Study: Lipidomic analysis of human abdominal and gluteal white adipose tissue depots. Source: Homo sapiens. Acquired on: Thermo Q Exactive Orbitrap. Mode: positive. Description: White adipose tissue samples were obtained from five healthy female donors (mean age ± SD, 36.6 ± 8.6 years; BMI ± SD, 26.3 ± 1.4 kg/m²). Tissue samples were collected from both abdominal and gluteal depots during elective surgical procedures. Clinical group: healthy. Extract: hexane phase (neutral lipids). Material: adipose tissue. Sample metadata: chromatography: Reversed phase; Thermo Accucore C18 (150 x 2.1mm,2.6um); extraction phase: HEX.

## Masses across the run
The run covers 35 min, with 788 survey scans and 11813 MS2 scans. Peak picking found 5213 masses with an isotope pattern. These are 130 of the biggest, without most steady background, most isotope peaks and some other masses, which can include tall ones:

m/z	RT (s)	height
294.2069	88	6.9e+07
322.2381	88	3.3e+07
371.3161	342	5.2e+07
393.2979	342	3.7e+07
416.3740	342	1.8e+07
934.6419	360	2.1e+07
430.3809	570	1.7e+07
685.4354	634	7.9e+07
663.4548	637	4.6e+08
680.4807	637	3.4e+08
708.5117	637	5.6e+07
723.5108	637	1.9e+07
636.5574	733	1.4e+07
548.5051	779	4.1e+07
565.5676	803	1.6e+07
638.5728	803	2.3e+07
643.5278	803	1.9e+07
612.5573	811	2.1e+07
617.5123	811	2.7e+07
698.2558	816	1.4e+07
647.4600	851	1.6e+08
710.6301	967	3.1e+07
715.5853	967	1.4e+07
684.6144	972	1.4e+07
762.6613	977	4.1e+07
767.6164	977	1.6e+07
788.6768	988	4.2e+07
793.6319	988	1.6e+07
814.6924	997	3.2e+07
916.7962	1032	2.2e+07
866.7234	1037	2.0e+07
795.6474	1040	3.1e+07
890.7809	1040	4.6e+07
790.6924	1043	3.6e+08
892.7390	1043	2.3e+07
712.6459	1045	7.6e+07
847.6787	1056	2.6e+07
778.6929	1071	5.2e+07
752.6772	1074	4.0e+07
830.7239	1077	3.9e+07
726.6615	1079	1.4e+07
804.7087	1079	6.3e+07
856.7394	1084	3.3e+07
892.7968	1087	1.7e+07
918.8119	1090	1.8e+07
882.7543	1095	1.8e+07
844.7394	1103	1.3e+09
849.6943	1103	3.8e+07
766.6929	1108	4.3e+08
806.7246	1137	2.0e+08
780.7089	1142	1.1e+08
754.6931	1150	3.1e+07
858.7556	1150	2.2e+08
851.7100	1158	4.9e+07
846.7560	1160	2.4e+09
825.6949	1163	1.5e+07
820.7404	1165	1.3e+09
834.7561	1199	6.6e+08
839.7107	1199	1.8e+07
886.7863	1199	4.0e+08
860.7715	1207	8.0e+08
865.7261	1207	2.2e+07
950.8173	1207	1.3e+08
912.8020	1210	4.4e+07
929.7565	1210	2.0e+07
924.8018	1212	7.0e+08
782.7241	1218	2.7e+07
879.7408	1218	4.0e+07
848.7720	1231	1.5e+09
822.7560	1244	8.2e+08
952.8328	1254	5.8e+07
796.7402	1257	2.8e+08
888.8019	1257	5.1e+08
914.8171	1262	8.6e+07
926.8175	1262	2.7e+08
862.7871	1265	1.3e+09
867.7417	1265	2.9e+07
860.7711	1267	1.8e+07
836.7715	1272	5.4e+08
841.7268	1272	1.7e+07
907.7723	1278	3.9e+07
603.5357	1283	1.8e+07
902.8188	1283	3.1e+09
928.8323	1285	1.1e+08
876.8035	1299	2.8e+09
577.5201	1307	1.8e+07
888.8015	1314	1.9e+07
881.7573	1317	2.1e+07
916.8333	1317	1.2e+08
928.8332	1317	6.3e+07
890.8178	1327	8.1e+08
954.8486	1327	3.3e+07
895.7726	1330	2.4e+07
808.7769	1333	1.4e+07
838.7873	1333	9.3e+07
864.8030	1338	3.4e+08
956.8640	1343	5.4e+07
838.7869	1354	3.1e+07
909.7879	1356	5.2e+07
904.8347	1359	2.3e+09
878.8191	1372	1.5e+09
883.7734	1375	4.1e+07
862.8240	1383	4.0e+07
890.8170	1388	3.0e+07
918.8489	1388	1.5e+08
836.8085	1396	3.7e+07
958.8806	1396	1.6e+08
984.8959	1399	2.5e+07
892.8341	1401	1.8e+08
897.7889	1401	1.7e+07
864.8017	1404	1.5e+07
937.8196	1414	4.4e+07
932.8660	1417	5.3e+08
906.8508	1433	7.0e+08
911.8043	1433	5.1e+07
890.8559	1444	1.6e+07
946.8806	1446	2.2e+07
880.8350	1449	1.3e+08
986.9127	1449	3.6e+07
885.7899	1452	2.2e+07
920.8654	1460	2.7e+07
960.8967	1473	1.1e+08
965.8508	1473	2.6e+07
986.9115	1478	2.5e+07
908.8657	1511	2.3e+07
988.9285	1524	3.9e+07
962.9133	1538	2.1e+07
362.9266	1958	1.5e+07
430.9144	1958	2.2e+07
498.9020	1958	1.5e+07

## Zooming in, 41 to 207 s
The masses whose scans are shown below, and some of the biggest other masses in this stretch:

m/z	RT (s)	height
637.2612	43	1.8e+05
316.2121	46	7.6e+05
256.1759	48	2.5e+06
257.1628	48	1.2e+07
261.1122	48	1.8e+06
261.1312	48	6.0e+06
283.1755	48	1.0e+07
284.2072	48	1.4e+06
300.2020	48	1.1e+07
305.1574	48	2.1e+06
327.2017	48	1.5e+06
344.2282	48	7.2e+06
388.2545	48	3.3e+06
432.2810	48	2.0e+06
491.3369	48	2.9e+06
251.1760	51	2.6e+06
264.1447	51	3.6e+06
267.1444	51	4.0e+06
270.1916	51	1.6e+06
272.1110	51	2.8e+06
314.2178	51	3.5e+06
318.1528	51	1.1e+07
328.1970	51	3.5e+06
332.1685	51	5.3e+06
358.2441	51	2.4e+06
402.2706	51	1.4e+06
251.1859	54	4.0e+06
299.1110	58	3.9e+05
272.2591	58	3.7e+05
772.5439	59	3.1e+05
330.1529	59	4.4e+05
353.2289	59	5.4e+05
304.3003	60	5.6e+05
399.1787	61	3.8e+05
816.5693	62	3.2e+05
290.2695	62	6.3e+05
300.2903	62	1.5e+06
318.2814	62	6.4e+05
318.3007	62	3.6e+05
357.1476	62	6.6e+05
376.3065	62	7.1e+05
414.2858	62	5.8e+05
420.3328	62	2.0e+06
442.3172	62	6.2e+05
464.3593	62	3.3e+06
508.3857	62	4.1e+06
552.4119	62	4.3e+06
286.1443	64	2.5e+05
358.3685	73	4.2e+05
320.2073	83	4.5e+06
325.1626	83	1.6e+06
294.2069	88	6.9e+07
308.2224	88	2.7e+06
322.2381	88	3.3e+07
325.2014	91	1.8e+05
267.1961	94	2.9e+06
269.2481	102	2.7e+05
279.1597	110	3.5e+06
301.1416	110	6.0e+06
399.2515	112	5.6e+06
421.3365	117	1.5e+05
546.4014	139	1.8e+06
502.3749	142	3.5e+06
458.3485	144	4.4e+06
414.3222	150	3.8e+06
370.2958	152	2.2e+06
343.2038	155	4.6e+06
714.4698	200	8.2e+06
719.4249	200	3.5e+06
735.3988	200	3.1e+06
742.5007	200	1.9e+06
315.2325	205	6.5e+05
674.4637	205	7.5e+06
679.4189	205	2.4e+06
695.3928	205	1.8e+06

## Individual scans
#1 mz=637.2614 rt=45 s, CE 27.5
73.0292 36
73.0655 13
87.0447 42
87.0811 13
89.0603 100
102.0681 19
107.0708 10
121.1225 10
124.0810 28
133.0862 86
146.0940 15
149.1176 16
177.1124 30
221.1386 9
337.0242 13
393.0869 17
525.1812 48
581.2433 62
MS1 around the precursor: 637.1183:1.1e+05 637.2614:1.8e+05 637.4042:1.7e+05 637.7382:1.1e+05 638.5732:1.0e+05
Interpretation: By mass alone: 107.0708 C4H11O3+, 89.0603 C4H9O2+, 87.0811 C5H11O+, 87.0447 C4H7O2+, 73.0655 C4H9O+, 73.0292 C3H5O2+. Possible markers: 89.0603 (polyethylene glycol unit). The spectrum may be mixed.

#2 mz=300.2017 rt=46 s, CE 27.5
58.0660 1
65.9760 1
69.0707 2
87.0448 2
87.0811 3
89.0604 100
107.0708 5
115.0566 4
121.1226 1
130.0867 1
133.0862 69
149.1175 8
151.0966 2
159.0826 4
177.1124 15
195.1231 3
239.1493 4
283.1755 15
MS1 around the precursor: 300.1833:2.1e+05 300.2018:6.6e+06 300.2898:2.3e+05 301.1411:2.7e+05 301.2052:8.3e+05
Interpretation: [M+NH4]+ of C12H26O7: Hexaethylene glycol, OCCOCCOCCOCCOCCOCCO.
Peak assignments:
- m/z 283.1755 C12H27O7+
- m/z 133.0862 C6H13O3+ from *CCOCCOCCO
- m/z 107.0708 C4H11O3+ from *OCCOCCO
- m/z 89.0604 C4H9O2+ from *CCOCCO
Ranked candidates for C12H26O7 [M+NH4]+:
- 93% Hexaethylene glycol, OCCOCCOCCOCCOCCOCCO
- 7% not listed

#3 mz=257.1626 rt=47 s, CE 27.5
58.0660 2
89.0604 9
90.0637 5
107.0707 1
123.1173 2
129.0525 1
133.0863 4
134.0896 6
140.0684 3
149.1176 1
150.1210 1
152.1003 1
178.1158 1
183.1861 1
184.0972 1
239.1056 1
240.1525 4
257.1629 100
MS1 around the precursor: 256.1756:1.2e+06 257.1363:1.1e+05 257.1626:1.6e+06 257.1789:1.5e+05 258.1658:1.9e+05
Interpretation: By mass alone: 107.0707 C4H11O3+, 58.0660 C3H8N+.

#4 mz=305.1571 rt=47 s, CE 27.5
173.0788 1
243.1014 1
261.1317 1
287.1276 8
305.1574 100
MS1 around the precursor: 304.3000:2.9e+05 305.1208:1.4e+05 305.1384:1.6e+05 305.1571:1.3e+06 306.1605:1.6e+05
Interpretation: Appears at about the same time as scan 2, and together they fit one molecule, C12H26O7, as [M+NH4]+ there and [M+Na]+ here. The ion is then C12H26NaO7+.

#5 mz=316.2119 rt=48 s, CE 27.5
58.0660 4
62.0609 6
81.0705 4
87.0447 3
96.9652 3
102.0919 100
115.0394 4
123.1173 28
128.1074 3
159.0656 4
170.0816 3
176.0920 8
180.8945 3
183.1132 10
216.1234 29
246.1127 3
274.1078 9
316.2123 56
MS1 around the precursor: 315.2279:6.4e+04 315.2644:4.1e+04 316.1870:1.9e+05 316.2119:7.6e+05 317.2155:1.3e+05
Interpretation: [M+H]+ of C16H29NO5; a weak lead is COC(=O)CCC(=O)OCCN1C(C)(C)CC(O)CC1(C)C or something close to it.
Peak assignments:
- m/z 316.2123 C16H30NO5+ (precursor)
- m/z 216.1234 C10H18NO4+
- m/z 176.0920 C7H14NO4+
- m/z 102.0919 C5H12NO+
- m/z 81.0705 C6H9+
- m/z 62.0609 C2H8NO+
Ranked candidates for C16H29NO5 [M+H]+:
- 40% COC(=O)CCC(=O)OCCN1C(C)(C)CC(O)CC1(C)C
- 16% C=C(CC(=O)OC)OOCCN1C(C)(C)CC(O)CC1(C)C
- 44% not listed

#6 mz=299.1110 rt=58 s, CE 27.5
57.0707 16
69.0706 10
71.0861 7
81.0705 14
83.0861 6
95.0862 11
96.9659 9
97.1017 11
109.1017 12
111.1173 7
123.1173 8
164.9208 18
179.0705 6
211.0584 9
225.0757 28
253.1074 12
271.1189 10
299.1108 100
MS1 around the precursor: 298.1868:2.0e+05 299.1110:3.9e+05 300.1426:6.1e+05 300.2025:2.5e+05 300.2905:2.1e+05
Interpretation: Composition C12H20NaO7+; not identified further. This scan alone may not settle the call.
Peak assignments:
- m/z 299.1108 C12H20NaO7+ (precursor)
- m/z 211.0584 C8H12NaO5+
- m/z 179.0705 C10H11O3+
- m/z 111.1173 C8H15+
- m/z 109.1017 C8H13+
- m/z 97.1017 C7H13+
- m/z 95.0862 C7H11+
- m/z 83.0861 C6H11+
- m/z 81.0705 C6H9+
- m/z 71.0861 C5H11+
- m/z 69.0706 C5H9+
- m/z 57.0707 C4H9+

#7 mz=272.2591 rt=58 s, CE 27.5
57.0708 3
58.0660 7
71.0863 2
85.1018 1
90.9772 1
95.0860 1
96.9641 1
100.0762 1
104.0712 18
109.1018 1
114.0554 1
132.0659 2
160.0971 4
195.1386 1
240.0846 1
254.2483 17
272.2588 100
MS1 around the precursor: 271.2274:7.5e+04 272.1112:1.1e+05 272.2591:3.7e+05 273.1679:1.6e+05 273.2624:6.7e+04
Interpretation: [M+H]+ of C16H33NO2; probably 2-(Dodecyldimethylammonio)acetate, CCCCCCCCCCCC[N+](C)(C)CC(=O)[O-] or a near isomer.
Peak assignments:
- m/z 272.2588 C16H34NO2+ (precursor)
- m/z 254.2483 C16H32NO+
- m/z 104.0712 C4H10NO2+
- m/z 100.0762 C5H10NO+
- m/z 85.1018 C6H13+
- m/z 71.0863 C5H11+
- m/z 58.0660 C3H8N+
- m/z 57.0708 C4H9+

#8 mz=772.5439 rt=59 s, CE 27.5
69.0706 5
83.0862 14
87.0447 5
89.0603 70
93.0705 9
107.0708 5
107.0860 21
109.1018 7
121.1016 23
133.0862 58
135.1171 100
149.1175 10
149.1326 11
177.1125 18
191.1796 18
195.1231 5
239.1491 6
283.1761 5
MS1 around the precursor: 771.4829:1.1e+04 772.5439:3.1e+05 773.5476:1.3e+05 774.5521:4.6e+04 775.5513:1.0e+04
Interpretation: Tentative composition C38H78NO14+. This spectrum alone may not be enough to confirm it.
Peak assignments:
- m/z 283.1761 C12H27O7+
- m/z 195.1231 C8H19O5+
- m/z 191.1796 C14H23+
- m/z 177.1125 C8H17O4+
- m/z 133.0862 C6H13O3+
- m/z 109.1018 C8H13+
- m/z 107.0860 C8H11+
- m/z 107.0708 C4H11O3+
- m/z 93.0705 C7H9+
- m/z 89.0603 C4H9O2+
- m/z 87.0447 C4H7O2+
- m/z 83.0862 C6H11+
- m/z 69.0706 C5H9+

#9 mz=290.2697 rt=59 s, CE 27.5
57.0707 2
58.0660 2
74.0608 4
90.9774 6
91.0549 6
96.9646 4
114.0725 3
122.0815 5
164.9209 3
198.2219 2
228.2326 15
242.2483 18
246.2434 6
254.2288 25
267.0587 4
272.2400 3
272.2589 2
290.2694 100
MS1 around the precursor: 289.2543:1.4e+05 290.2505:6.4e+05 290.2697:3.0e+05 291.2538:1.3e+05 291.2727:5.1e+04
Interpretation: Tentative composition C16H36NO3+. The spectrum may be mixed.
Peak assignments:
- m/z 290.2694 C16H36NO3+ (precursor)
- m/z 272.2589 C16H34NO2+
- m/z 246.2434 C14H32NO2+
- m/z 242.2483 C15H32NO+
- m/z 228.2326 C14H30NO+
- m/z 198.2219 C13H28N+
- m/z 122.0815 C4H12NO3+
- m/z 91.0549 C7H7+
- m/z 74.0608 C3H8NO+
- m/z 58.0660 C3H8N+
- m/z 57.0707 C4H9+
Ranked candidates:
- 11% 16-hydroxypalmitic acid, O=C(O)CCCCCCCCCCCCCCCO as [M+NH4]+
- 4% hydroxyhexadecanoate, CCCCCCCCCCCCCCC(O)C(=O)O as [M+NH4]+
- 3% N,N-bis(2-hydroxyethyl)dodecan-1-amine oxide, CCCCCCCCCCCC[N+]([O-])(CCO)CCO as [M+H]+
- 82% not listed

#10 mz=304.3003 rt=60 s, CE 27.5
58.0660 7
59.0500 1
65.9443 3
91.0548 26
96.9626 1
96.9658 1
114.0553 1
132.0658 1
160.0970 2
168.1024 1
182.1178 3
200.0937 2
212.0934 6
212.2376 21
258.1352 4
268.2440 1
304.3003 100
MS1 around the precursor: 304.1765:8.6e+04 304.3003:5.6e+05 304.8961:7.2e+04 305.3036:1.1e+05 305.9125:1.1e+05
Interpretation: Benzododecinium, CCCCCCCCCCCC[N+](C)(C)Cc1ccccc1 or a close isomer (C21H38N, [M]+). Likely class: Benzene and substituted derivatives. This scan alone may not settle the call.
Peak assignments:
- m/z 304.3003 C21H38N+ (precursor)
- m/z 212.2376 C14H30N+
- m/z 91.0548 C7H7+
- m/z 58.0660 C3H8N+

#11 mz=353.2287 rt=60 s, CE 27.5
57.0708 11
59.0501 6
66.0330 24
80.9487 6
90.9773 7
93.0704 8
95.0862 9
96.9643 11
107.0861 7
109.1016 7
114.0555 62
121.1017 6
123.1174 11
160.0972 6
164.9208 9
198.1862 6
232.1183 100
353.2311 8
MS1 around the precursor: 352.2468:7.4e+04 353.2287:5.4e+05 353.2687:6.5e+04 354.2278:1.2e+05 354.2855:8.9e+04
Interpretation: Tentative composition C15H33N2O7+. Another ion of the same compound would help confirm this.

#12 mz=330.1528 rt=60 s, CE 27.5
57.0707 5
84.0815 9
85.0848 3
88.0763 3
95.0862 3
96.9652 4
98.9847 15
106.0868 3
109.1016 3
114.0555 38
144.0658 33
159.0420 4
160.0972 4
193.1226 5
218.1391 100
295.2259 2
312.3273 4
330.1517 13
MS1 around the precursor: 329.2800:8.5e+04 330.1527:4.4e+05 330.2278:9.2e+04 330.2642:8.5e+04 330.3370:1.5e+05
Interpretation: By mass alone: 144.0658 C6H10NO3+, 114.0555 C5H8NO2+, 84.0815 C5H10N+. Ranked ion formulas (unconfirmed): C13H25NNaO7+, score 0.40. The spectrum may be mixed.

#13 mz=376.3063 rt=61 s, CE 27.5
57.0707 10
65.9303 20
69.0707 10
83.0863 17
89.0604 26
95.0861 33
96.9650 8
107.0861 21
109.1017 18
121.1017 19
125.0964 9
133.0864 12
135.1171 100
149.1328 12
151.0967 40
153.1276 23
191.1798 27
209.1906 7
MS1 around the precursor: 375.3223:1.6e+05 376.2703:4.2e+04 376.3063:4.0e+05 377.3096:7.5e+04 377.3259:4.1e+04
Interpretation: Ion C20H42NO5+, likely [M+NH4]+ of C20H38O5; structure open.
Peak assignments:
- m/z 191.1798 C14H23+
- m/z 153.1276 C10H17O+
- m/z 151.0967 C6H15O4+
- m/z 125.0964 C8H13O+
- m/z 109.1017 C8H13+
- m/z 107.0861 C8H11+
- m/z 95.0861 C7H11+
- m/z 83.0863 C6H11+
- m/z 69.0707 C5H9+
- m/z 57.0707 C4H9+

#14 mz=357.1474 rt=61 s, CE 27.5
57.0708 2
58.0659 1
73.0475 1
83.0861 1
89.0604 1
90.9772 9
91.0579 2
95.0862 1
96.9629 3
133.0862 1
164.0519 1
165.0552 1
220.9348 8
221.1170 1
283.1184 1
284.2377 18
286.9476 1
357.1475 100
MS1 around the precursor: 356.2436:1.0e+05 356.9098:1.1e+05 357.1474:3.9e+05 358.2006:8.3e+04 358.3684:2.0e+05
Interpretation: By mass alone: 95.0862 C7H11+, 83.0861 C6H11+, 58.0659 C3H8N+, 57.0708 C4H9+.

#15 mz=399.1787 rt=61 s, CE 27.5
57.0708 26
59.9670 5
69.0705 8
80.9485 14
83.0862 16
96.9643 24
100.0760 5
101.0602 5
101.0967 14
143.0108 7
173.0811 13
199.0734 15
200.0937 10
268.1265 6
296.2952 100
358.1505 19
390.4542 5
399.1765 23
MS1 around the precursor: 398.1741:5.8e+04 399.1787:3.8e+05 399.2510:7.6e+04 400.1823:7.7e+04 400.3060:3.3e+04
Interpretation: Composition C18H32KO7+; not identified further. Another ion of the same compound would help confirm this. Much of the strong signal is not assigned to this ion.

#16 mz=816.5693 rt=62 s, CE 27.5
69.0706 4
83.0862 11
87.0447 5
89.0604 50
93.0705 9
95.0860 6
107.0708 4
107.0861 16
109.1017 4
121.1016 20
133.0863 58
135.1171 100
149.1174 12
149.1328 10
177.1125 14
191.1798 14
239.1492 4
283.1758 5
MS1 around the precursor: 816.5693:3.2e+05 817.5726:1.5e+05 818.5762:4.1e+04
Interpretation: Tentative composition C40H82NO15+. This spectrum alone may not be enough to confirm it.
Peak assignments:
- m/z 283.1758 C12H27O7+
- m/z 239.1492 C10H23O6+
- m/z 191.1798 C14H23+
- m/z 177.1125 C8H17O4+
- m/z 133.0863 C6H13O3+
- m/z 109.1017 C8H13+
- m/z 107.0861 C8H11+
- m/z 95.0860 C7H11+
- m/z 93.0705 C7H9+
- m/z 89.0604 C4H9O2+
- m/z 87.0447 C4H7O2+
- m/z 83.0862 C6H11+
- m/z 69.0706 C5H9+
Ranked candidates for C40H78O15 [M+NH4]+:
- 31% CCCCCCCC(=O)OCCOCCOCCOCCOCCOCCOCCOCCOCCOCCOCCOCCOC(=O)CCCCCCC
- 8% CCCCCCCCCC(=O)OCCOCCOCCOCCOCCOCCOCCOCCOCCOCCOCCOCCOC(=O)CCCCC
- 8% CCCCC(CC)C(=O)OCCOCCOCCOCCOCCOCCOCCOCCOCCOCCOCCOCCOC(=O)C(CC)CCCC
- 6% CCCCCCCC(=O)OCCOCCOCCOCCOCCOCCOCCOCCOCCOCCOCCOCCOC(=O)C(CC)CCCC
- 47% not listed

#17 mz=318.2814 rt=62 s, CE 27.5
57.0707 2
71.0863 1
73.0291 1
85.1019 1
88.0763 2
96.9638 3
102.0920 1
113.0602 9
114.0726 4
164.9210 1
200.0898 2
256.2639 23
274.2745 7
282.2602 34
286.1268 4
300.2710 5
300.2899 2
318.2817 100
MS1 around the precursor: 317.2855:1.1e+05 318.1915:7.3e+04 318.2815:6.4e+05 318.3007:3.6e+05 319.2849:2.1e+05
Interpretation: Mass differences fit H2O to 300.2710, 2 H2O to 282.2602. By mass alone: 113.0602 C6H9O2+, 57.0707 C4H9+. Ranked ion formulas (unconfirmed): C18H37FNO2+, score 0.12.

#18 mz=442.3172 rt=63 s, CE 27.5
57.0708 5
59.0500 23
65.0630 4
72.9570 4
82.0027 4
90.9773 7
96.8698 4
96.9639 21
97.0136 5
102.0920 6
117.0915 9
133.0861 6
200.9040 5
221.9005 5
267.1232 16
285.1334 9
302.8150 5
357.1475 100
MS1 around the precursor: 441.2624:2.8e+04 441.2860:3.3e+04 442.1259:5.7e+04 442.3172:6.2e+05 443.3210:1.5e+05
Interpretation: Tentative composition C24H44NO6+. Another ion of the same compound would help confirm this. Much of the strong signal is not assigned to this ion.

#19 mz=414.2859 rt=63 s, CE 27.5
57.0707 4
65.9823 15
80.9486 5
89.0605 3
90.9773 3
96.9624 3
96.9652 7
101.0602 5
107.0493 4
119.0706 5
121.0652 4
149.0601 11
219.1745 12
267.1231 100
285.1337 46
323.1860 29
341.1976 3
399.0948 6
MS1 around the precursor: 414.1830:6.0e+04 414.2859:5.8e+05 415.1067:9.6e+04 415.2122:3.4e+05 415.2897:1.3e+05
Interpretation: Composition C22H40NO6+; not identified further. Much of the strong signal is not assigned to this ion.

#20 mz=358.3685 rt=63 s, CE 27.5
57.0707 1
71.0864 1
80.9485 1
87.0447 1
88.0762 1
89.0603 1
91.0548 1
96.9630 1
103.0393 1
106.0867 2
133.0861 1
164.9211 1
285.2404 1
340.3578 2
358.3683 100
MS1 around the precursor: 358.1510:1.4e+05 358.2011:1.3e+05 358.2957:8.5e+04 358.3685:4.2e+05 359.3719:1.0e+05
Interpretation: Composition C22H48NO2+; not identified further. The spectrum may be mixed.

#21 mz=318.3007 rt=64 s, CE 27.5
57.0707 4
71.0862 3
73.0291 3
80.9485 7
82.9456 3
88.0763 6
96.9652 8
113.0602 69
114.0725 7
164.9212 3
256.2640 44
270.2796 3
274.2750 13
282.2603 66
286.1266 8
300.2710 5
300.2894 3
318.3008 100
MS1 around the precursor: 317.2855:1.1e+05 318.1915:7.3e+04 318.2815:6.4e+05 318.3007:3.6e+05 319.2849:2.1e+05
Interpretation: Composition C18H40NO3+; not identified further.
Peak assignments:
- m/z 318.3008 C18H40NO3+ (precursor)
- m/z 274.2750 C16H36NO2+
- m/z 270.2796 C17H36NO+
- m/z 256.2640 C16H34NO+
- m/z 113.0602 C6H9O2+
- m/z 88.0763 C4H10NO+
- m/z 73.0291 C3H5O2+
- m/z 71.0862 C5H11+
- m/z 57.0707 C4H9+

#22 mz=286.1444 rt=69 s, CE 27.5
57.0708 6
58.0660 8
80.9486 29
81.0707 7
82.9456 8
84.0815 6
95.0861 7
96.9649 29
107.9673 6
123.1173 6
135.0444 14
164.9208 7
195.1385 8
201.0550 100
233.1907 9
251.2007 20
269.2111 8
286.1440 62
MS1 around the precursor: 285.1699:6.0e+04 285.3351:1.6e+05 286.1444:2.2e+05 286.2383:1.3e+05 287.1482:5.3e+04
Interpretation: Composition C17H20NO3+; not identified further.
Peak assignments:
- m/z 286.1440 C17H20NO3+ (precursor)
- m/z 201.0550 C12H9O3+
- m/z 135.0444 C8H7O2+
- m/z 95.0861 C7H11+
- m/z 84.0815 C5H10N+
- m/z 81.0707 C6H9+
- m/z 58.0660 C3H8N+
- m/z 57.0708 C4H9+

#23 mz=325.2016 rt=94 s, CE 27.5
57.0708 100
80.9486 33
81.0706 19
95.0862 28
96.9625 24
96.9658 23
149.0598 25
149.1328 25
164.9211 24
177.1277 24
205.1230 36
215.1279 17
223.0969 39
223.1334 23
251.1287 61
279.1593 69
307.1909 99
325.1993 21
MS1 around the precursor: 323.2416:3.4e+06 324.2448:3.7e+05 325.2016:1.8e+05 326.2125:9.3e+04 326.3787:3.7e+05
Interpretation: Ion C18H29O5+, likely [M+H]+ of C18H28O5; structure open.
Peak assignments:
- m/z 325.1993 C18H29O5+ (precursor)
- m/z 307.1909 C18H27O4+
- m/z 251.1287 C14H19O4+
- m/z 223.1334 C13H19O3+
- m/z 223.0969 C12H15O4+
- m/z 215.1279 C11H19O4+
- m/z 205.1230 C13H17O2+
- m/z 177.1277 C12H17O+
- m/z 149.0598 C9H9O2+
- m/z 95.0862 C7H11+
- m/z 81.0706 C6H9+
- m/z 57.0708 C4H9+

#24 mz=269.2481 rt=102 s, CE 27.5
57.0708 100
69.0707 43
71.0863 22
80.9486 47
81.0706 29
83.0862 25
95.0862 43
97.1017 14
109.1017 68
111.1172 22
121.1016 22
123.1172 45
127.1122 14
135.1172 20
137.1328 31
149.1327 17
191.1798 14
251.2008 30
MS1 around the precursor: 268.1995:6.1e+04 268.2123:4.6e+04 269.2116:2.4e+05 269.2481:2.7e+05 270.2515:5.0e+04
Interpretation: Ion C17H33O2+, likely [M+H]+ of C17H32O2; structure open.
Peak assignments:
- m/z 191.1798 C14H23+
- m/z 137.1328 C10H17+
- m/z 127.1122 C8H15O+
- m/z 111.1172 C8H15+
- m/z 109.1017 C8H13+
- m/z 97.1017 C7H13+
- m/z 95.0862 C7H11+
- m/z 83.0862 C6H11+
- m/z 81.0706 C6H9+
- m/z 71.0863 C5H11+
- m/z 69.0707 C5H9+
- m/z 57.0708 C4H9+

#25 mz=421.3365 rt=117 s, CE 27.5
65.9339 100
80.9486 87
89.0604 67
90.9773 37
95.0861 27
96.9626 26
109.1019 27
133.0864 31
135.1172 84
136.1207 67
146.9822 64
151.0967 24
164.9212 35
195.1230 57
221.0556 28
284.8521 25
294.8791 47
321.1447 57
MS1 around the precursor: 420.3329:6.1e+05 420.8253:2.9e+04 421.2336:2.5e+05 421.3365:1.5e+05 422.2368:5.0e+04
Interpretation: Composition C22H46NO6+; not identified further. What was isolated is the M+1 isotope of that ion. The spectrum may be mixed.

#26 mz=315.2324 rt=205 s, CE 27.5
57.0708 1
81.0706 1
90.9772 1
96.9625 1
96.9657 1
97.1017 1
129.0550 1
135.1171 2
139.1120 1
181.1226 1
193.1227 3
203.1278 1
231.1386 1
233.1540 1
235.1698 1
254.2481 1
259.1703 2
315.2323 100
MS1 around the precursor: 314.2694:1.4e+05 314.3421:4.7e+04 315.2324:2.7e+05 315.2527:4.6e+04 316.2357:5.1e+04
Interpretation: Ion C21H31O2+, likely [M+H]+ of C21H30O2; structure open.
Peak assignments:
- m/z 315.2323 C21H31O2+ (precursor)
- m/z 259.1703 C17H23O2+
- m/z 235.1698 C15H23O2+
- m/z 233.1540 C15H21O2+
- m/z 231.1386 C15H19O2+
- m/z 193.1227 C12H17O2+
- m/z 181.1226 C11H17O2+
- m/z 139.1120 C9H15O+
- m/z 97.1017 C7H13+
- m/z 81.0706 C6H9+
- m/z 57.0708 C4H9+
Ranked candidates for C21H30O2 [M+H]+:
- 19% delta9-Tetrahydrocannabinol, CCCCCc1cc(O)c2c(c1)OC(C)(C)C1CCC(C)=CC21
- 9% Cannabidiol, C=C(C)C1CCC(C)=CC1c1c(O)cc(CCCCC)cc1O
- 72% not listed

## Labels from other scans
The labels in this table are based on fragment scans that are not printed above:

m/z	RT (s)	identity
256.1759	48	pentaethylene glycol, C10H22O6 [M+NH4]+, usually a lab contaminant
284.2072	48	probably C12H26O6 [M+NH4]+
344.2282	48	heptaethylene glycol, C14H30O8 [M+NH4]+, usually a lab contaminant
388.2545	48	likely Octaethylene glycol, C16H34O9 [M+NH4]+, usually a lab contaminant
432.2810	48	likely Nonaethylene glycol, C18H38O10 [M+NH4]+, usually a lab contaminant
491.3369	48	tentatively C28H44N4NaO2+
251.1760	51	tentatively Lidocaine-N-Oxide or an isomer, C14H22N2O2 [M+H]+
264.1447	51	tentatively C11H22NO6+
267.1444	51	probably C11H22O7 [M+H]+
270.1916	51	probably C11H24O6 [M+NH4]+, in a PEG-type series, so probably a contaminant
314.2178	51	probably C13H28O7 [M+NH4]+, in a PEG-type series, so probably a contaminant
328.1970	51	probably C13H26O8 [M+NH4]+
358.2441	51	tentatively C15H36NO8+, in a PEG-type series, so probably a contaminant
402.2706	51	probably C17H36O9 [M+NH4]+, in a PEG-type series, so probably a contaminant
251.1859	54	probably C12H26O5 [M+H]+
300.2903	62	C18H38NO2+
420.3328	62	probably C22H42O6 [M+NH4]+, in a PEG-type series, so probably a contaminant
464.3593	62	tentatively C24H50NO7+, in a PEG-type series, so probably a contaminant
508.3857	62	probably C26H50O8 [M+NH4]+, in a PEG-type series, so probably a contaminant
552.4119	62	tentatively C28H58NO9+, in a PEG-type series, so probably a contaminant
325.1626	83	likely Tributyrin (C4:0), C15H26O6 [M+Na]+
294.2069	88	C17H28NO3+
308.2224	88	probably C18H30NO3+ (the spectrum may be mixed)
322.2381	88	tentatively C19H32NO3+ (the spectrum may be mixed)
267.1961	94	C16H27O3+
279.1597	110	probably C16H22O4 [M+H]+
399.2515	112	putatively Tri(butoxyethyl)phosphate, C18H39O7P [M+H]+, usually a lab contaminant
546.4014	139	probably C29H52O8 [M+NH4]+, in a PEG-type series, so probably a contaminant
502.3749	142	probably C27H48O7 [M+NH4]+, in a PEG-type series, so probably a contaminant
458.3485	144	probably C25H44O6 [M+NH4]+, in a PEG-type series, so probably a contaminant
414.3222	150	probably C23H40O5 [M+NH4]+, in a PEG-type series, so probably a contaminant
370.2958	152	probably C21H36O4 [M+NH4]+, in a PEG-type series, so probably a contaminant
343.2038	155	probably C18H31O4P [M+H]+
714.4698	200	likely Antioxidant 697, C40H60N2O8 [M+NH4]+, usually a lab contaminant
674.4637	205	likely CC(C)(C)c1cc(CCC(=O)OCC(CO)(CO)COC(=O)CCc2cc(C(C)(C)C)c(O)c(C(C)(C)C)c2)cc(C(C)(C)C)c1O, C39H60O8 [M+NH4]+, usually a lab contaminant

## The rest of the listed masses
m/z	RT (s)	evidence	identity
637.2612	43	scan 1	unknown
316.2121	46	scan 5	tentatively COC(=O)CCC(=O)OCCN1C(C)(C)CC(O)CC1(C)C or an isomer, C16H29NO5 [M+H]+, usually a lab contaminant
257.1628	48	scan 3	unknown
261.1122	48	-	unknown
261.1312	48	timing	probably [M+Na]+ of the molecule that gives 256.1759 (pentaethylene glycol), usually a lab contaminant
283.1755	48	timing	probably [M+H]+ of the molecule that gives 300.2020 (Hexaethylene glycol), usually a lab contaminant
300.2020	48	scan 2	Hexaethylene glycol, C12H26O7 [M+NH4]+, usually a lab contaminant
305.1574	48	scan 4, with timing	probably [M+Na]+ of the molecule that gives 300.2020 (Hexaethylene glycol), usually a lab contaminant
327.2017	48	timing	probably [M+H]+ of the molecule that gives 344.2282 (heptaethylene glycol), usually a lab contaminant
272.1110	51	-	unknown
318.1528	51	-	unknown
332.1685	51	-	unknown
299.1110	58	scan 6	probably C12H20NaO7+
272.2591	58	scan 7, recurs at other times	likely 2-(Dodecyldimethylammonio)acetate or an isomer, C16H33NO2 [M+H]+, usually a lab contaminant (perhaps background, or a peak's tail)
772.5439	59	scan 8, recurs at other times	tentatively C38H78NO14+ (perhaps background, or a peak's tail)
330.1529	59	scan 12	unknown
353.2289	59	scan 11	tentatively C15H33N2O7+
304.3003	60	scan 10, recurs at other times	likely Benzododecinium or an isomer, C21H38N [M]+, usually a lab contaminant (perhaps background, or a peak's tail)
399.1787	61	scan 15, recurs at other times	probably C18H32KO7+ (the spectrum may be mixed) (perhaps background, or a peak's tail)
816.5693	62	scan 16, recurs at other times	tentatively C40H82NO15+ (perhaps background, or a peak's tail)
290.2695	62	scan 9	tentatively C16H36NO3+ (the spectrum may be mixed)
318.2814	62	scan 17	unknown
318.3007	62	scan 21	C18H40NO3+
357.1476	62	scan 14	unknown
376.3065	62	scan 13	probably C20H38O5 [M+NH4]+, in a PEG-type series, so probably a contaminant
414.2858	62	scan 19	probably C22H40NO6+ (the spectrum may be mixed)
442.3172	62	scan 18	tentatively C24H44NO6+ (the spectrum may be mixed)
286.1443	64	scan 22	C17H20NO3+
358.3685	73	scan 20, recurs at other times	probably C22H48NO2+ (the spectrum may be mixed) (perhaps background, or a peak's tail)
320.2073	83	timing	probably [M+NH4]+ of the molecule that gives 325.1626 (likely Tributyrin (C4:0))
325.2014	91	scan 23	probably C18H28O5 [M+H]+
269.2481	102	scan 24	probably C17H32O2 [M+H]+
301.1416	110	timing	probably [M+Na]+ of the molecule that gives 279.1597 (C16H22O4)
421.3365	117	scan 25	perhaps an isotope peak of C22H46NO6+
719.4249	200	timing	probably [M+Na]+ of the molecule that gives 714.4698 (likely Antioxidant 697), usually a lab contaminant
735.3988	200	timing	probably [M+K]+ of the molecule that gives 714.4698 (likely Antioxidant 697), usually a lab contaminant
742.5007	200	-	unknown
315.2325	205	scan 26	probably C21H30O2 [M+H]+
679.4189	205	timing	probably [M+Na]+ of the molecule that gives 674.4637 (C39H60O8), usually a lab contaminant
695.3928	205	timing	probably [M+K]+ of the molecule that gives 674.4637 (C39H60O8), usually a lab contaminant

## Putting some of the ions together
- At 48 s, 3 masses probably come from one molecule, Hexaethylene glycol (C12H26O7), usually a lab contaminant: 300.2020 [M+NH4]+, 283.1755 [M+H]+ and 305.1574 [M+Na]+.
- At 48 s, 2 masses probably come from one molecule, heptaethylene glycol (C14H30O8), usually a lab contaminant: 344.2282 [M+NH4]+ and 327.2017 [M+H]+.
- At 48 s, 2 masses probably come from one molecule, pentaethylene glycol (C10H22O6), usually a lab contaminant: 256.1759 [M+NH4]+ and 261.1312 [M+Na]+.
- At 83 s, 2 masses probably come from one molecule, likely Tributyrin (C4:0) (C15H26O6): 325.1626 [M+Na]+ and 320.2073 [M+NH4]+.
- At 110 s, 2 masses probably come from one molecule, C16H22O4: 279.1597 [M+H]+ and 301.1416 [M+Na]+.
- At 200 s, 3 masses probably come from one molecule, likely Antioxidant 697 (C40H60N2O8), usually a lab contaminant: 714.4698 [M+NH4]+, 719.4249 [M+Na]+ and 735.3988 [M+K]+.
- At 205 s, 3 masses probably come from one molecule, likely CC(C)(C)c1cc(CCC(=O)OCC(CO)(CO)COC(=O)CCc2cc(C(C)(C)C)c(O)c(C(C)(C)C)c2)cc(C(C)(C)C)c1O (C39H60O8), usually a lab contaminant: 674.4637 [M+NH4]+, 679.4189 [M+Na]+ and 695.3928 [M+K]+.